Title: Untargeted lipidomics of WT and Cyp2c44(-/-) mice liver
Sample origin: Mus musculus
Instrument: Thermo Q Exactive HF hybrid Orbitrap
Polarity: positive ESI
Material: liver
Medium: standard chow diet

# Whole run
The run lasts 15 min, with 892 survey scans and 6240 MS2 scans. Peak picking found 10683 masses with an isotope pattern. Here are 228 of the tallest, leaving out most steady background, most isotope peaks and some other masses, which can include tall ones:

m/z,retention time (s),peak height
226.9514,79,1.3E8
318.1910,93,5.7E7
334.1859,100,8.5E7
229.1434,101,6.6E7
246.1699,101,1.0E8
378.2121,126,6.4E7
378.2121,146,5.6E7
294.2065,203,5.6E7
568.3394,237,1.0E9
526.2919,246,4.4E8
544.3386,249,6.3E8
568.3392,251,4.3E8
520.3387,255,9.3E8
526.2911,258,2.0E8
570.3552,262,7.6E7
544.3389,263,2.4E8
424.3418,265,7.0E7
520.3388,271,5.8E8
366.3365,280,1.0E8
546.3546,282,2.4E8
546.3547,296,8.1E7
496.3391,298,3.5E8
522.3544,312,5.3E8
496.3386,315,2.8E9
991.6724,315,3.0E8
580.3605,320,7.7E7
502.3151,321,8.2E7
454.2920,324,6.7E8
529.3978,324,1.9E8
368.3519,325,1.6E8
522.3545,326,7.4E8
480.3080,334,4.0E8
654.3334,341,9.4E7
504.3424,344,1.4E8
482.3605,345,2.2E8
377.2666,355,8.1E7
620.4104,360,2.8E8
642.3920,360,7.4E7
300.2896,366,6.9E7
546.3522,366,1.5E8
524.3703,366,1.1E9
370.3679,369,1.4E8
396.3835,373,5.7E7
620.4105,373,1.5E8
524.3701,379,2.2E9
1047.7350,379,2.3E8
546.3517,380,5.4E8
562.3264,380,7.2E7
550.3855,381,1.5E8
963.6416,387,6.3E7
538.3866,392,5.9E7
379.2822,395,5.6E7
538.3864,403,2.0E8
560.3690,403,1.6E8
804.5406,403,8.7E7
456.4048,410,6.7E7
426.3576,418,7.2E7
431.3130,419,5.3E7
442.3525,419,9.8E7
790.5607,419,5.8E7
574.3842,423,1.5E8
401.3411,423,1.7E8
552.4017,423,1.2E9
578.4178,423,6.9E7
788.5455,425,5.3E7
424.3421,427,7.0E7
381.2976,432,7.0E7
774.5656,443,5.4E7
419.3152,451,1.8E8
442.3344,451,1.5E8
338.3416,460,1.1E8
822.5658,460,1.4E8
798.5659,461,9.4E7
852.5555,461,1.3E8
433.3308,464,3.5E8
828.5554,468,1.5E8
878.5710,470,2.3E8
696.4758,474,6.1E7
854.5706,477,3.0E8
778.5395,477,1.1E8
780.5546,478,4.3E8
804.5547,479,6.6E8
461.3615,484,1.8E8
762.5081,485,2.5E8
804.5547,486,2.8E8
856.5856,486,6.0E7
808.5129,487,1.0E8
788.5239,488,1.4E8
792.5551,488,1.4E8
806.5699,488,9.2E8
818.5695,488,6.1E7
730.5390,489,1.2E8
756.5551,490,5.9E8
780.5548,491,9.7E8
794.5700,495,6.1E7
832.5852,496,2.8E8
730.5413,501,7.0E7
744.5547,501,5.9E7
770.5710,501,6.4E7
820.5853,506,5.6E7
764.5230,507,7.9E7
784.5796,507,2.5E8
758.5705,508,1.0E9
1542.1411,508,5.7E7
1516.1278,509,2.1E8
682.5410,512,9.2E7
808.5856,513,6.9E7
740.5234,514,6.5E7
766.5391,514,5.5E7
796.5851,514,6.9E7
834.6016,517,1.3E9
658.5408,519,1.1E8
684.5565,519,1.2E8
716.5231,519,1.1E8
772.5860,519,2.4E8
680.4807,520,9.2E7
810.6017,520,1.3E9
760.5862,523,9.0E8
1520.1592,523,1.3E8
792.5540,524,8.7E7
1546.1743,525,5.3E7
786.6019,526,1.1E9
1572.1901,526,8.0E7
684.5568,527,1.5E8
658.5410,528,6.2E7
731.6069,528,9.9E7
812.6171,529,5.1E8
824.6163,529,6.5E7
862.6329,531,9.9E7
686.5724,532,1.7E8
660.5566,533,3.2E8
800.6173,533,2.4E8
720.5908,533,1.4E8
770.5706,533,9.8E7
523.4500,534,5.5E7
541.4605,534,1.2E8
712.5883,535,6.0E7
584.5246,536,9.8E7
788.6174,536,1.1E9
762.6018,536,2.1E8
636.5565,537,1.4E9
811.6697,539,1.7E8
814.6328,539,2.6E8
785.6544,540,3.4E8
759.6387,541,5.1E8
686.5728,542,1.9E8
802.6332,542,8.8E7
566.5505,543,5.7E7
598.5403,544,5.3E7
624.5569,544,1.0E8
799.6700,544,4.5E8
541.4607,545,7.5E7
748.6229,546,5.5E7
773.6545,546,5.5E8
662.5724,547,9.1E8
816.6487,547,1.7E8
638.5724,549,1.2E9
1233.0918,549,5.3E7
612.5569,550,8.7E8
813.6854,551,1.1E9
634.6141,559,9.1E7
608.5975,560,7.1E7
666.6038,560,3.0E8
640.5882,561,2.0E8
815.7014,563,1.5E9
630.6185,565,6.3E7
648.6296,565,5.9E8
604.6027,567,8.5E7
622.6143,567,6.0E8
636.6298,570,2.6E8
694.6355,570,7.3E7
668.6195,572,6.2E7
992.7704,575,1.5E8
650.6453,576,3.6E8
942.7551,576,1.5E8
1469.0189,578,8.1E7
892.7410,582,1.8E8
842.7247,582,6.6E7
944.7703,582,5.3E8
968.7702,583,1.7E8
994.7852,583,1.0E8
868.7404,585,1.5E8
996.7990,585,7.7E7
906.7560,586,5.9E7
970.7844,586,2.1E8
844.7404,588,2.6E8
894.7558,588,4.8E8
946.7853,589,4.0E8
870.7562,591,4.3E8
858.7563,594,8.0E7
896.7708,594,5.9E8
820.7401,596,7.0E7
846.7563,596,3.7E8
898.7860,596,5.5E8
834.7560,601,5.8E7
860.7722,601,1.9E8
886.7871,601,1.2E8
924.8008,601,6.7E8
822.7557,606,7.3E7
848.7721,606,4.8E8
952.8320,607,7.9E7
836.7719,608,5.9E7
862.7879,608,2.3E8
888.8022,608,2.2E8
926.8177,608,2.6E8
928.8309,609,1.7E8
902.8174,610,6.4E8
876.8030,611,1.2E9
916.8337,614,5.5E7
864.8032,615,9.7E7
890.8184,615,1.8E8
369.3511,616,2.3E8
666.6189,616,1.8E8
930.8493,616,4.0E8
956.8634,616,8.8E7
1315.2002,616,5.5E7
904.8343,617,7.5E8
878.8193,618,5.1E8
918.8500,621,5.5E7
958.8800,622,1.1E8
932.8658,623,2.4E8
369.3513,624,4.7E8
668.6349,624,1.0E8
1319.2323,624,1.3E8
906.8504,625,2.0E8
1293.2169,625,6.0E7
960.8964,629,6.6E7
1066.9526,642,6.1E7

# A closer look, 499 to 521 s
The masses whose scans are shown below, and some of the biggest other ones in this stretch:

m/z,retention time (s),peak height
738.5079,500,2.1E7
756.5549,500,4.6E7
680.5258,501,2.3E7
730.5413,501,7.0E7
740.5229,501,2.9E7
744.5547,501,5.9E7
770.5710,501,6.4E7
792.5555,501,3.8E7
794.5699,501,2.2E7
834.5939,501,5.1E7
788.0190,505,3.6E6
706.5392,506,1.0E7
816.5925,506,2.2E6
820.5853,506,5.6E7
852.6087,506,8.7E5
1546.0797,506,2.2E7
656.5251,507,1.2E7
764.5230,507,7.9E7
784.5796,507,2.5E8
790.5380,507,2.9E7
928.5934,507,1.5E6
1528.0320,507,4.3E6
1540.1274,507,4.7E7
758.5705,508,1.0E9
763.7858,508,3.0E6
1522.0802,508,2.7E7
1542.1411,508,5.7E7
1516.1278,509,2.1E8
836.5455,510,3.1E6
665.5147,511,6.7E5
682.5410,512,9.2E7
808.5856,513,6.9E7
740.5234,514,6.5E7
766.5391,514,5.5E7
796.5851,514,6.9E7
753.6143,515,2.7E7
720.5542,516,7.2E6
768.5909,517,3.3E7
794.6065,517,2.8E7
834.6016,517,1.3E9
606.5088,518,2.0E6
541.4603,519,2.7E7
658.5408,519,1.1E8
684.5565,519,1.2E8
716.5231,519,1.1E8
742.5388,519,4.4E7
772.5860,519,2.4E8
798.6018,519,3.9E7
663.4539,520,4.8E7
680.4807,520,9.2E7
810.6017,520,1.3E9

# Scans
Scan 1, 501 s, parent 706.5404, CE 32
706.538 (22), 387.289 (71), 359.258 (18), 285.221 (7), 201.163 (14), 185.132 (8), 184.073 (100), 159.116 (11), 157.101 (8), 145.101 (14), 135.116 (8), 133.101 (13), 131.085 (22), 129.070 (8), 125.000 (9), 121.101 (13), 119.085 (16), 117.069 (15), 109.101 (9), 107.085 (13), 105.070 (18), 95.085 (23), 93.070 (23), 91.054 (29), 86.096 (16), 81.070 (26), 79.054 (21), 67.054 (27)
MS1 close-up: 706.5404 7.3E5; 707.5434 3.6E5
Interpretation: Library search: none. Ranked ion formulas (unconfirmed): C38H77NO8P+ 0.54; C45H72NO5+ 0.46. If right, neutral C38H76NO8P, [M+H]+. If C38H77NO8P+: assigned product ions: 387.289 C25H39O3+, 359.258 C23H35O3+, 285.221 C20H29O+, 201.163 C15H21+, 185.132 C14H17+, 184.073 C5H15NO4P+, 159.116 C12H15+, 157.101 C12H13+, 145.101 C11H13+, 135.116 C10H15+, 133.101 C10H13+, 131.085 C10H11+, 129.070 C10H9+, 125.000 C2H6O4P+, 119.085 C9H11+, 117.069 C9H9+, 109.101 C8H13+, 107.085 C8H11+, 105.070 C8H9+, 95.085 C7H11+, 93.070 C7H9+, 91.054 C7H7+, 86.096 C5H12N+, 81.070 C6H9+, 79.054 C6H7+, 67.054 C5H7+.

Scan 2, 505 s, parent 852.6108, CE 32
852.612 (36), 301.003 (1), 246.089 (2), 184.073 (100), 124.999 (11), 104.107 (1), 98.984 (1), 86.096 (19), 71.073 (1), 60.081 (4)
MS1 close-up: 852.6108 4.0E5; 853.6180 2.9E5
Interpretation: Probably PC 40:5;O, C48H86NO9P, as [M+H]+.
Peak assignments: 86.096 = C5H12N+; 124.999 = C2H6O4P+; 184.073 = C5H15NO4P+; 852.612 = precursor

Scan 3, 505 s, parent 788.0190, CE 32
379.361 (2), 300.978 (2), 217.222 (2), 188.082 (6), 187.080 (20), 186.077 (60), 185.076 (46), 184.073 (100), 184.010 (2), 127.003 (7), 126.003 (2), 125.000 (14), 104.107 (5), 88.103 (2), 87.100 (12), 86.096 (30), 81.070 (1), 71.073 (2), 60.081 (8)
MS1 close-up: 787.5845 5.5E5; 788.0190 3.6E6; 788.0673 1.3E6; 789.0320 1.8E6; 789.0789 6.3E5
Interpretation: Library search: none. Formula: undetermined. Low-mass fragments fit 127.003 C5H3O4+, 104.107 C5H14NO+, 86.096 C5H12N+, 60.081 C3H10N+.

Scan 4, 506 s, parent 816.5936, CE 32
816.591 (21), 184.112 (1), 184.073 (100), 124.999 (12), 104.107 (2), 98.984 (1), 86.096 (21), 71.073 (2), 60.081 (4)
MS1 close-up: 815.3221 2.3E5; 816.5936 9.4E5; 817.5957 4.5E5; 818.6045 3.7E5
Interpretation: Best ion formula, uncertain: C46H84NNaO7P+. Class: Glycerophospholipids.
Peak assignments: 60.081 = C3H10N+; 86.096 = C5H12N+; 816.591 = precursor

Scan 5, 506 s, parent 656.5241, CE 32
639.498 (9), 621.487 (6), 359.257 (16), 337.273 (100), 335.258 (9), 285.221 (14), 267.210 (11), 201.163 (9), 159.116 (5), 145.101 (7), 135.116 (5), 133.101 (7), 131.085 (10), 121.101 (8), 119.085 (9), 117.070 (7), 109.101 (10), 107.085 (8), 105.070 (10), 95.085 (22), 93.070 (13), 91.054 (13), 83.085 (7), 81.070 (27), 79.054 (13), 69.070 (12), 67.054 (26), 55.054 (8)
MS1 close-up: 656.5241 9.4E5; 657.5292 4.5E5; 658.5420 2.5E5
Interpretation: Lipid: DG 18:2_20:5 (C41H66O5, [M+NH4]+). Double-bond positions are not determined.
Peak assignments: 55.054 = C4H7+; 67.054 = C5H7+; 69.070 = C5H9+; 79.054 = C6H7+; 81.070 = C6H9+; 83.085 = C6H11+; 91.054 = C7H7+; 93.070 = C7H9+; 95.085 = C7H11+; 105.070 = C8H9+; 107.085 = C8H11+; 109.101 = C8H13+; 117.070 = C9H9+; 119.085 = C9H11+; 131.085 = C10H11+; 133.101 = C10H13+; 135.116 = C10H15+; 145.101 = C11H13+; 159.116 = C12H15+; 201.163 = C15H21+; 267.210 = C20H27+; 285.221 = C20H29O+; 335.258 = C21H35O3+; 337.273 = C21H37O3+; 359.257 = C23H35O3+; 621.487 = C41H65O4+ (loss of H2O + NH3); 639.498 = C41H67O5+ (loss of NH3)

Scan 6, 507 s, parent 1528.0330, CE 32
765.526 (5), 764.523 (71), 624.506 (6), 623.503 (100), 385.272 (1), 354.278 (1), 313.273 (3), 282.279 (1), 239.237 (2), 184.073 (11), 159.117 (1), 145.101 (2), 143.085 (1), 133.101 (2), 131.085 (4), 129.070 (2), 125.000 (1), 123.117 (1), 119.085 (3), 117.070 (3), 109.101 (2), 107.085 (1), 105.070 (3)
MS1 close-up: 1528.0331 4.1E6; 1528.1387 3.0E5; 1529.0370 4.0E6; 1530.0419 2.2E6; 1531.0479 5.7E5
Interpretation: The ion is C86H149N2O16P2+. This ion alone may not settle the call. Some main peaks are unassigned, so the spectrum may be mixed.

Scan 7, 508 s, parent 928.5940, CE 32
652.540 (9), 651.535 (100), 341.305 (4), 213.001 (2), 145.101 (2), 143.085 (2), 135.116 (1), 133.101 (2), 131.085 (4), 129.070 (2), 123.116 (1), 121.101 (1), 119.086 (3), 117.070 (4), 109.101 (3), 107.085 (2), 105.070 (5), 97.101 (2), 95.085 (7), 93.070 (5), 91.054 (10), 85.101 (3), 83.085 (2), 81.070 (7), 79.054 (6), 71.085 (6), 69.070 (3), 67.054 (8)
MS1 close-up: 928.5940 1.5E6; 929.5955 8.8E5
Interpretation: phosphatidylinositol; PI 40:6; C49H83O13P; [M+NH4]+. Sum composition; the individual chains are not resolved.
Peak assignments: 67.054 = C5H7+; 71.085 = C5H11+; 79.054 = C6H7+; 81.070 = C6H9+; 91.054 = C7H7+; 93.070 = C7H9+; 95.085 = C7H11+; 105.070 = C8H9+; 117.070 = C9H9+; 131.085 = C10H11+; 341.305 = C21H41O3+

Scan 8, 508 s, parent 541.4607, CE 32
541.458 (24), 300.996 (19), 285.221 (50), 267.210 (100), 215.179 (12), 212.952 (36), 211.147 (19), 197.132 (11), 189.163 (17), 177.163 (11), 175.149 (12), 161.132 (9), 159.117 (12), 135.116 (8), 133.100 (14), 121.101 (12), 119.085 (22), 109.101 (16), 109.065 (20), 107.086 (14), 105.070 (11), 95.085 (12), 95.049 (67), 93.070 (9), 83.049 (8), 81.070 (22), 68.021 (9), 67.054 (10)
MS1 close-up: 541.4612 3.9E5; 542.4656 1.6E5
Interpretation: Best ion formula, uncertain: C36H61O3+. This scan alone may not settle the call.
Peak assignments: 67.054 = C5H7+; 81.070 = C6H9+; 83.049 = C5H7O+; 93.070 = C7H9+; 95.049 = C6H7O+; 95.085 = C7H11+; 105.070 = C8H9+; 107.086 = C8H11+; 109.065 = C7H9O+; 109.101 = C8H13+; 119.085 = C9H11+; 133.100 = C10H13+; 135.116 = C10H15+; 159.117 = C12H15+; 161.132 = C12H17+; 175.149 = C13H19+; 177.163 = C13H21+; 189.163 = C14H21+; 197.132 = C15H17+; 211.147 = C16H19+; 215.179 = C16H23+; 267.210 = C20H27+; 285.221 = C20H29O+; 541.458 = precursor
Candidates for C36H60O3 [M+H]+, with the chance of each: CCCCCCCCCCCCCCCC(=O)OCC=C(C)C=CC=C(C)C=CC12OC1(C)CCCC2(C)C 13%; none of these 87%

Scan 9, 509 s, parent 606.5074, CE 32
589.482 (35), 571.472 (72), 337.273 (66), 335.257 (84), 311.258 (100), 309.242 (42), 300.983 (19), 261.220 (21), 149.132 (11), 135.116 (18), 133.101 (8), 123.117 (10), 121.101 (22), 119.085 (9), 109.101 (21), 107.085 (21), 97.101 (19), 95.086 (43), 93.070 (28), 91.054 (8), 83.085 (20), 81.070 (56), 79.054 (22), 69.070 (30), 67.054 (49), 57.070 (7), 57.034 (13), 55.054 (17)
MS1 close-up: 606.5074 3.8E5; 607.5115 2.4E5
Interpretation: Fragments are those of a diacylglycerol. Mass fits DG 34:4, C37H64O5, as [M+NH4]+.
Peak assignments: 55.054 = C4H7+; 57.034 = C3H5O+; 57.070 = C4H9+; 67.054 = C5H7+; 69.070 = C5H9+; 79.054 = C6H7+; 81.070 = C6H9+; 83.085 = C6H11+; 91.054 = C7H7+; 93.070 = C7H9+; 95.086 = C7H11+; 97.101 = C7H13+; 107.085 = C8H11+; 109.101 = C8H13+; 119.085 = C9H11+; 133.101 = C10H13+; 135.116 = C10H15+; 149.132 = C11H17+; 261.220 = C18H29O+; 309.242 = C19H33O3+; 311.258 = C19H35O3+; 335.257 = C21H35O3+; 337.273 = C21H37O3+; 571.472 = C37H63O4+ (loss of H2O + NH3); 589.482 = C37H65O5+ (loss of NH3)

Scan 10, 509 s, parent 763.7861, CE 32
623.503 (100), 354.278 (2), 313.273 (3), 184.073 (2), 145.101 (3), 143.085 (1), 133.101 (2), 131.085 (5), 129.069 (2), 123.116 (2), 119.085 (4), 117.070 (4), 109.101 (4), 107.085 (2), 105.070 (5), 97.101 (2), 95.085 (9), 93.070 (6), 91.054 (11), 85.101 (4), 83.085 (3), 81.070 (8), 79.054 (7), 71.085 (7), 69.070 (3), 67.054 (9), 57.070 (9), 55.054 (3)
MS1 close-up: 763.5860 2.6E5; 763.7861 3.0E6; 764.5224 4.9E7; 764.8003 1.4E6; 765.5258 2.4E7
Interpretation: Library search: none. Formula: undetermined. Low-mass fragments fit 95.085 C7H11+, 93.070 C7H9+, 91.054 C7H7+, 81.070 C6H9+, 79.054 C6H7+, 71.085 C5H11+, 67.054 C5H7+, 57.070 C4H9+.

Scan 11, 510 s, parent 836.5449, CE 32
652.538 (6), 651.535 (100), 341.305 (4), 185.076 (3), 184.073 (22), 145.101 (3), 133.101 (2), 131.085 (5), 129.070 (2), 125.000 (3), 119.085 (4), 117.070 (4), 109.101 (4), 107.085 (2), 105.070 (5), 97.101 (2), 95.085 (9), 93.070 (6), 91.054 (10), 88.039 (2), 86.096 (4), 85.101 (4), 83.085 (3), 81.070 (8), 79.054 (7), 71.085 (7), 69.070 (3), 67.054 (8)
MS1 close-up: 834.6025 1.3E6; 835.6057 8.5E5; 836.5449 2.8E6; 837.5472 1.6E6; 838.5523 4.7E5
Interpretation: Lipid: PS 40:6 (C46H78NO10P, [M+H]+). Only the total of carbons and double bonds is known.
Peak assignments: 67.054 = C5H7+; 71.085 = C5H11+; 79.054 = C6H7+; 81.070 = C6H9+; 85.101 = C6H13+; 91.054 = C7H7+; 93.070 = C7H9+; 95.085 = C7H11+; 105.070 = C8H9+; 117.070 = C9H9+; 119.085 = C9H11+; 131.085 = C10H11+

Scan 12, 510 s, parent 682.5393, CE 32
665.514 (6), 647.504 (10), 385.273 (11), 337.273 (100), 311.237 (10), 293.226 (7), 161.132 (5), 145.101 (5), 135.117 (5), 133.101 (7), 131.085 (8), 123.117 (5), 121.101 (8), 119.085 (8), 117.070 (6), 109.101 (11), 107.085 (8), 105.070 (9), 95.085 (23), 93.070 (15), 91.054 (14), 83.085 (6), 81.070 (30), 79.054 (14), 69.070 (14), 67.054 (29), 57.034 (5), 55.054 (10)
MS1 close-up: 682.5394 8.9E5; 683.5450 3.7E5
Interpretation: [M+NH4]+ of DG 18:2_22:6, C43H68O5 (rule-based lipid annotation).
Peak assignments: 55.054 = C4H7+; 57.034 = C3H5O+; 67.054 = C5H7+; 69.070 = C5H9+; 79.054 = C6H7+; 81.070 = C6H9+; 83.085 = C6H11+; 91.054 = C7H7+; 93.070 = C7H9+; 95.085 = C7H11+; 105.070 = C8H9+; 107.085 = C8H11+; 109.101 = C8H13+; 117.070 = C9H9+; 119.085 = C9H11+; 131.085 = C10H11+; 133.101 = C10H13+; 135.117 = C10H15+; 145.101 = C11H13+; 161.132 = C12H17+; 293.226 = C22H29+; 311.237 = C22H31O+; 337.273 = C21H37O3+; 385.273 = C25H37O3+; 647.504 = C43H67O4+ (loss of H2O + NH3); 665.514 = C43H69O5+ (loss of NH3)

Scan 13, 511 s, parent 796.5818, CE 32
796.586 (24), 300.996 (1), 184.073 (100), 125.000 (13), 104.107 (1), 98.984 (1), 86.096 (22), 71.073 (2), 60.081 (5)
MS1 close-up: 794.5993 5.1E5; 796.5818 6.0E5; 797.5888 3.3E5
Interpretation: The ion is C45H83NO8P+. Class: Glycerophospholipids.
Peak assignments: 60.081 = C3H10N+; 86.096 = C5H12N+; 125.000 = C2H6O4P+; 184.073 = C5H15NO4P+; 796.586 = precursor

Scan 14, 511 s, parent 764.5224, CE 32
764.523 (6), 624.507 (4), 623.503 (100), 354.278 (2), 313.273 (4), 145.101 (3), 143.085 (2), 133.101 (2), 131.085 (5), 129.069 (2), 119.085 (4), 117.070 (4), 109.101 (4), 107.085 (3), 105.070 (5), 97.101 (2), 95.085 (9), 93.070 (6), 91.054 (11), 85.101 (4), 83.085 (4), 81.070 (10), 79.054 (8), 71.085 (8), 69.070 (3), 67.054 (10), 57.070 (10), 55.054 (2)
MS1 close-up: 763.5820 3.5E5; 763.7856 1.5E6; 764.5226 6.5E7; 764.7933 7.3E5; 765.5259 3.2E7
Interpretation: [M+H]+ of PE 38:6, C43H74NO8P (rule-based lipid annotation).
Peak assignments: 57.070 = C4H9+; 67.054 = C5H7+; 71.085 = C5H11+; 79.054 = C6H7+; 81.070 = C6H9+; 85.101 = C6H13+; 91.054 = C7H7+; 93.070 = C7H9+; 95.085 = C7H11+; 105.070 = C8H9+; 109.101 = C8H13+; 131.085 = C10H11+; 623.503 = C41H67O4+; 764.523 = precursor

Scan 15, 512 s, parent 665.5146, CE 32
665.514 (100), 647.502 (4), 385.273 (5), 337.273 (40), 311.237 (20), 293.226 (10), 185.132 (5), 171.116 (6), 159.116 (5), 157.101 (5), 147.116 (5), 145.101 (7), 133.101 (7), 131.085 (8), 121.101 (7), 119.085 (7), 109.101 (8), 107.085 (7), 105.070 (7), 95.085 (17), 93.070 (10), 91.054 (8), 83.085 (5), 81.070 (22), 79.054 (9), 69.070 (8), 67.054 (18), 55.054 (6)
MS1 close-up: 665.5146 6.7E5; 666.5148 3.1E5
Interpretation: Comes out with scan 12, and together they fit one molecule, C43H68O5, as [M+NH4]+ there and [M+H]+ here. So this ion is probably C43H69O5+.
Peak assignments: 55.054 = C4H7+; 67.054 = C5H7+; 69.070 = C5H9+; 79.054 = C6H7+; 81.070 = C6H9+; 83.085 = C6H11+; 91.054 = C7H7+; 93.070 = C7H9+; 95.085 = C7H11+; 105.070 = C8H9+; 107.085 = C8H11+; 109.101 = C8H13+; 119.085 = C9H11+; 131.085 = C10H11+; 133.101 = C10H13+; 145.101 = C11H13+; 147.116 = C11H15+; 157.101 = C12H13+; 159.116 = C12H15+; 171.116 = C13H15+; 185.132 = C14H17+; 293.226 = C22H29+; 311.237 = C22H31O+; 337.273 = C21H37O3+; 385.273 = C25H37O3+; 647.502 = C43H67O4+ (loss of H2O); 665.514 = precursor

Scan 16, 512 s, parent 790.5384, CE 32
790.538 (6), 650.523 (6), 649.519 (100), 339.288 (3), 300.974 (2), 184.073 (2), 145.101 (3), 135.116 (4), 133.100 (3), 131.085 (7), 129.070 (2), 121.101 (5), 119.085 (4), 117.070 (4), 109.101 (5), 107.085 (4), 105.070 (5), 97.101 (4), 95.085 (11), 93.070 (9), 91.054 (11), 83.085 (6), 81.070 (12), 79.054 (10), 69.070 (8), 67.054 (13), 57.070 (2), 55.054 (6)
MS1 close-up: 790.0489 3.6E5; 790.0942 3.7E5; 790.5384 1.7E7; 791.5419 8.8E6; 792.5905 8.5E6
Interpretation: PE 40:7, C45H76NO8P, [M+H]+; phosphatidylethanolamine by its class-specific fragments.
Peak assignments: 55.054 = C4H7+; 67.054 = C5H7+; 69.070 = C5H9+; 79.054 = C6H7+; 81.070 = C6H9+; 83.085 = C6H11+; 91.054 = C7H7+; 93.070 = C7H9+; 95.085 = C7H11+; 105.070 = C8H9+; 107.085 = C8H11+; 109.101 = C8H13+; 117.070 = C9H9+; 131.085 = C10H11+; 649.519 = C43H69O4+; 790.538 = precursor

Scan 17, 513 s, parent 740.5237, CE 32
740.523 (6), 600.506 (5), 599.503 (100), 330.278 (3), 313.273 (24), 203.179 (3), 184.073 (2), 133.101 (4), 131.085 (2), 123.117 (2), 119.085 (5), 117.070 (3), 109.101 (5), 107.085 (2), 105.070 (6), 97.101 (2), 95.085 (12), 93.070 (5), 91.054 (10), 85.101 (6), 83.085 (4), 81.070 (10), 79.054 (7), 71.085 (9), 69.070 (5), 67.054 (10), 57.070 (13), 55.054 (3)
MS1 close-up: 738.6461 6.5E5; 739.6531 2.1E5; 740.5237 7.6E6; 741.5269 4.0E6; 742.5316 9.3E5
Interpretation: Level 3: PE 36:4 | C41H74NO8P | [M+H]+.
Peak assignments: 57.070 = C4H9+; 67.054 = C5H7+; 69.070 = C5H9+; 71.085 = C5H11+; 79.054 = C6H7+; 81.070 = C6H9+; 85.101 = C6H13+; 91.054 = C7H7+; 93.070 = C7H9+; 95.085 = C7H11+; 105.070 = C8H9+; 109.101 = C8H13+; 119.085 = C9H11+; 313.273 = C19H37O3+; 599.503 = C39H67O4+; 740.523 = precursor

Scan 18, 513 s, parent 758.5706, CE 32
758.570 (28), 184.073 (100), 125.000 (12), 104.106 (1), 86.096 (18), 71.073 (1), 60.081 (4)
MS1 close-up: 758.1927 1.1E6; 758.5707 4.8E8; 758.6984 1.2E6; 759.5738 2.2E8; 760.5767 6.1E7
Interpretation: Level 3: PC 34:2 | C42H80NO8P | [M+H]+. Sum composition; the individual chains are not resolved.
Peak assignments: 60.081 = C3H10N+; 86.096 = C5H12N+; 125.000 = C2H6O4P+; 184.073 = C5H15NO4P+; 758.570 = precursor

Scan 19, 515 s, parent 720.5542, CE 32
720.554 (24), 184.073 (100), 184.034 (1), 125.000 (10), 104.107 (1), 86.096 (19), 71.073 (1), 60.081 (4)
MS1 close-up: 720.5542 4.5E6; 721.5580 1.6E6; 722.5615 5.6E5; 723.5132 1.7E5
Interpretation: Lipid: PC 31:0 (C39H78NO8P, [M+H]+).
Peak assignments: 86.096 = C5H12N+; 125.000 = C2H6O4P+; 184.073 = C5H15NO4P+; 720.554 = precursor

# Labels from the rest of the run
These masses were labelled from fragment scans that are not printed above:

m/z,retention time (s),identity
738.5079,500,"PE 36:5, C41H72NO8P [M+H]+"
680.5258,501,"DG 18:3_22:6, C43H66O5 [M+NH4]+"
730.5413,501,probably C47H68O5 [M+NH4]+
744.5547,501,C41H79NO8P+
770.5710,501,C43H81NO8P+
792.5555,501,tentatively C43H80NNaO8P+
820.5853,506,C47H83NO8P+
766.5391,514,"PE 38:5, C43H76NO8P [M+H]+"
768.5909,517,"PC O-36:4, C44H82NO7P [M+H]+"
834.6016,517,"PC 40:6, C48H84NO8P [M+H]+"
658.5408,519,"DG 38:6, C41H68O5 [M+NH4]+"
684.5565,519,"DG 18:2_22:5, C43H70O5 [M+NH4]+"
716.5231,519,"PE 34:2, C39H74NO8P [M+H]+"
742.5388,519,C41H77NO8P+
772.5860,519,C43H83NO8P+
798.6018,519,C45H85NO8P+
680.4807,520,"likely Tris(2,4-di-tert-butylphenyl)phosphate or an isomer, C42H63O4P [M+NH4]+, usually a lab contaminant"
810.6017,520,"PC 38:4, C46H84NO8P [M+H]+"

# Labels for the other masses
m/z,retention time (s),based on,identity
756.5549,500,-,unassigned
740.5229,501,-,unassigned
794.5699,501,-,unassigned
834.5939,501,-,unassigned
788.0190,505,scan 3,unassigned
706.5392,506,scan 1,unassigned
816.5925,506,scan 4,tentatively C46H84NNaO7P+
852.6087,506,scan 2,"likely PC 40:5;O, C48H86NO9P [M+H]+"
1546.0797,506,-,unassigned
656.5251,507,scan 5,"DG 18:2_20:5, C41H66O5 [M+NH4]+"
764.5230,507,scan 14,"PE 38:6, C43H74NO8P [M+H]+"
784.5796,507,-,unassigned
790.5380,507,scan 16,"PE 40:7, C45H76NO8P [M+H]+"
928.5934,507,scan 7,"PI 40:6, C49H83O13P [M+NH4]+"
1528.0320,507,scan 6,probably C86H149N2O16P2+ (the spectrum may be mixed)
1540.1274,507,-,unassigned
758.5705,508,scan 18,"PC 34:2, C42H80NO8P [M+H]+"
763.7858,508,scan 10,unassigned
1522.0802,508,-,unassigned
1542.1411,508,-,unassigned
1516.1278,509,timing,probably [2M+H]+ of the molecule that gives 758.5705 (PC 34:2)
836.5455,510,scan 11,"PS 40:6, C46H78NO10P [M+H]+"
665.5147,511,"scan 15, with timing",probably [M+H]+ of the molecule that gives 682.5410 (DG 18:2_22:6)
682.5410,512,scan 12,"DG 18:2_22:6, C43H68O5 [M+NH4]+"
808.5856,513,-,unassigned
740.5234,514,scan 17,"PE 36:4, C41H74NO8P [M+H]+"
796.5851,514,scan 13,C45H83NO8P+
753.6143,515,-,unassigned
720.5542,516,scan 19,"PC 31:0, C39H78NO8P [M+H]+"
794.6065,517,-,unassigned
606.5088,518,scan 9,"DG 34:4, C37H64O5 [M+NH4]+"
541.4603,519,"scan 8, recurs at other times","tentatively C36H61O3+ (perhaps background, or a peak's tail)"
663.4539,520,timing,"probably [M+H]+ of the molecule that gives 680.4807 (likely Tris(2,4-di-tert-butylphenyl)phosphate or an isomer), usually a lab contaminant"

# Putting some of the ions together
- At 508 s, 2 masses probably come from one molecule, PC 34:2 (C42H80NO8P): 758.5705 [M+H]+ and 1516.1278 [2M+H]+.
- At 512 s, 2 masses probably come from one molecule, DG 18:2_22:6 (C43H68O5): 682.5410 [M+NH4]+ and 665.5147 [M+H]+.
- At 520 s, 2 masses probably come from one molecule, likely Tris(2,4-di-tert-butylphenyl)phosphate or an isomer (C42H63O4P), usually a lab contaminant: 680.4807 [M+NH4]+ and 663.4539 [M+H]+.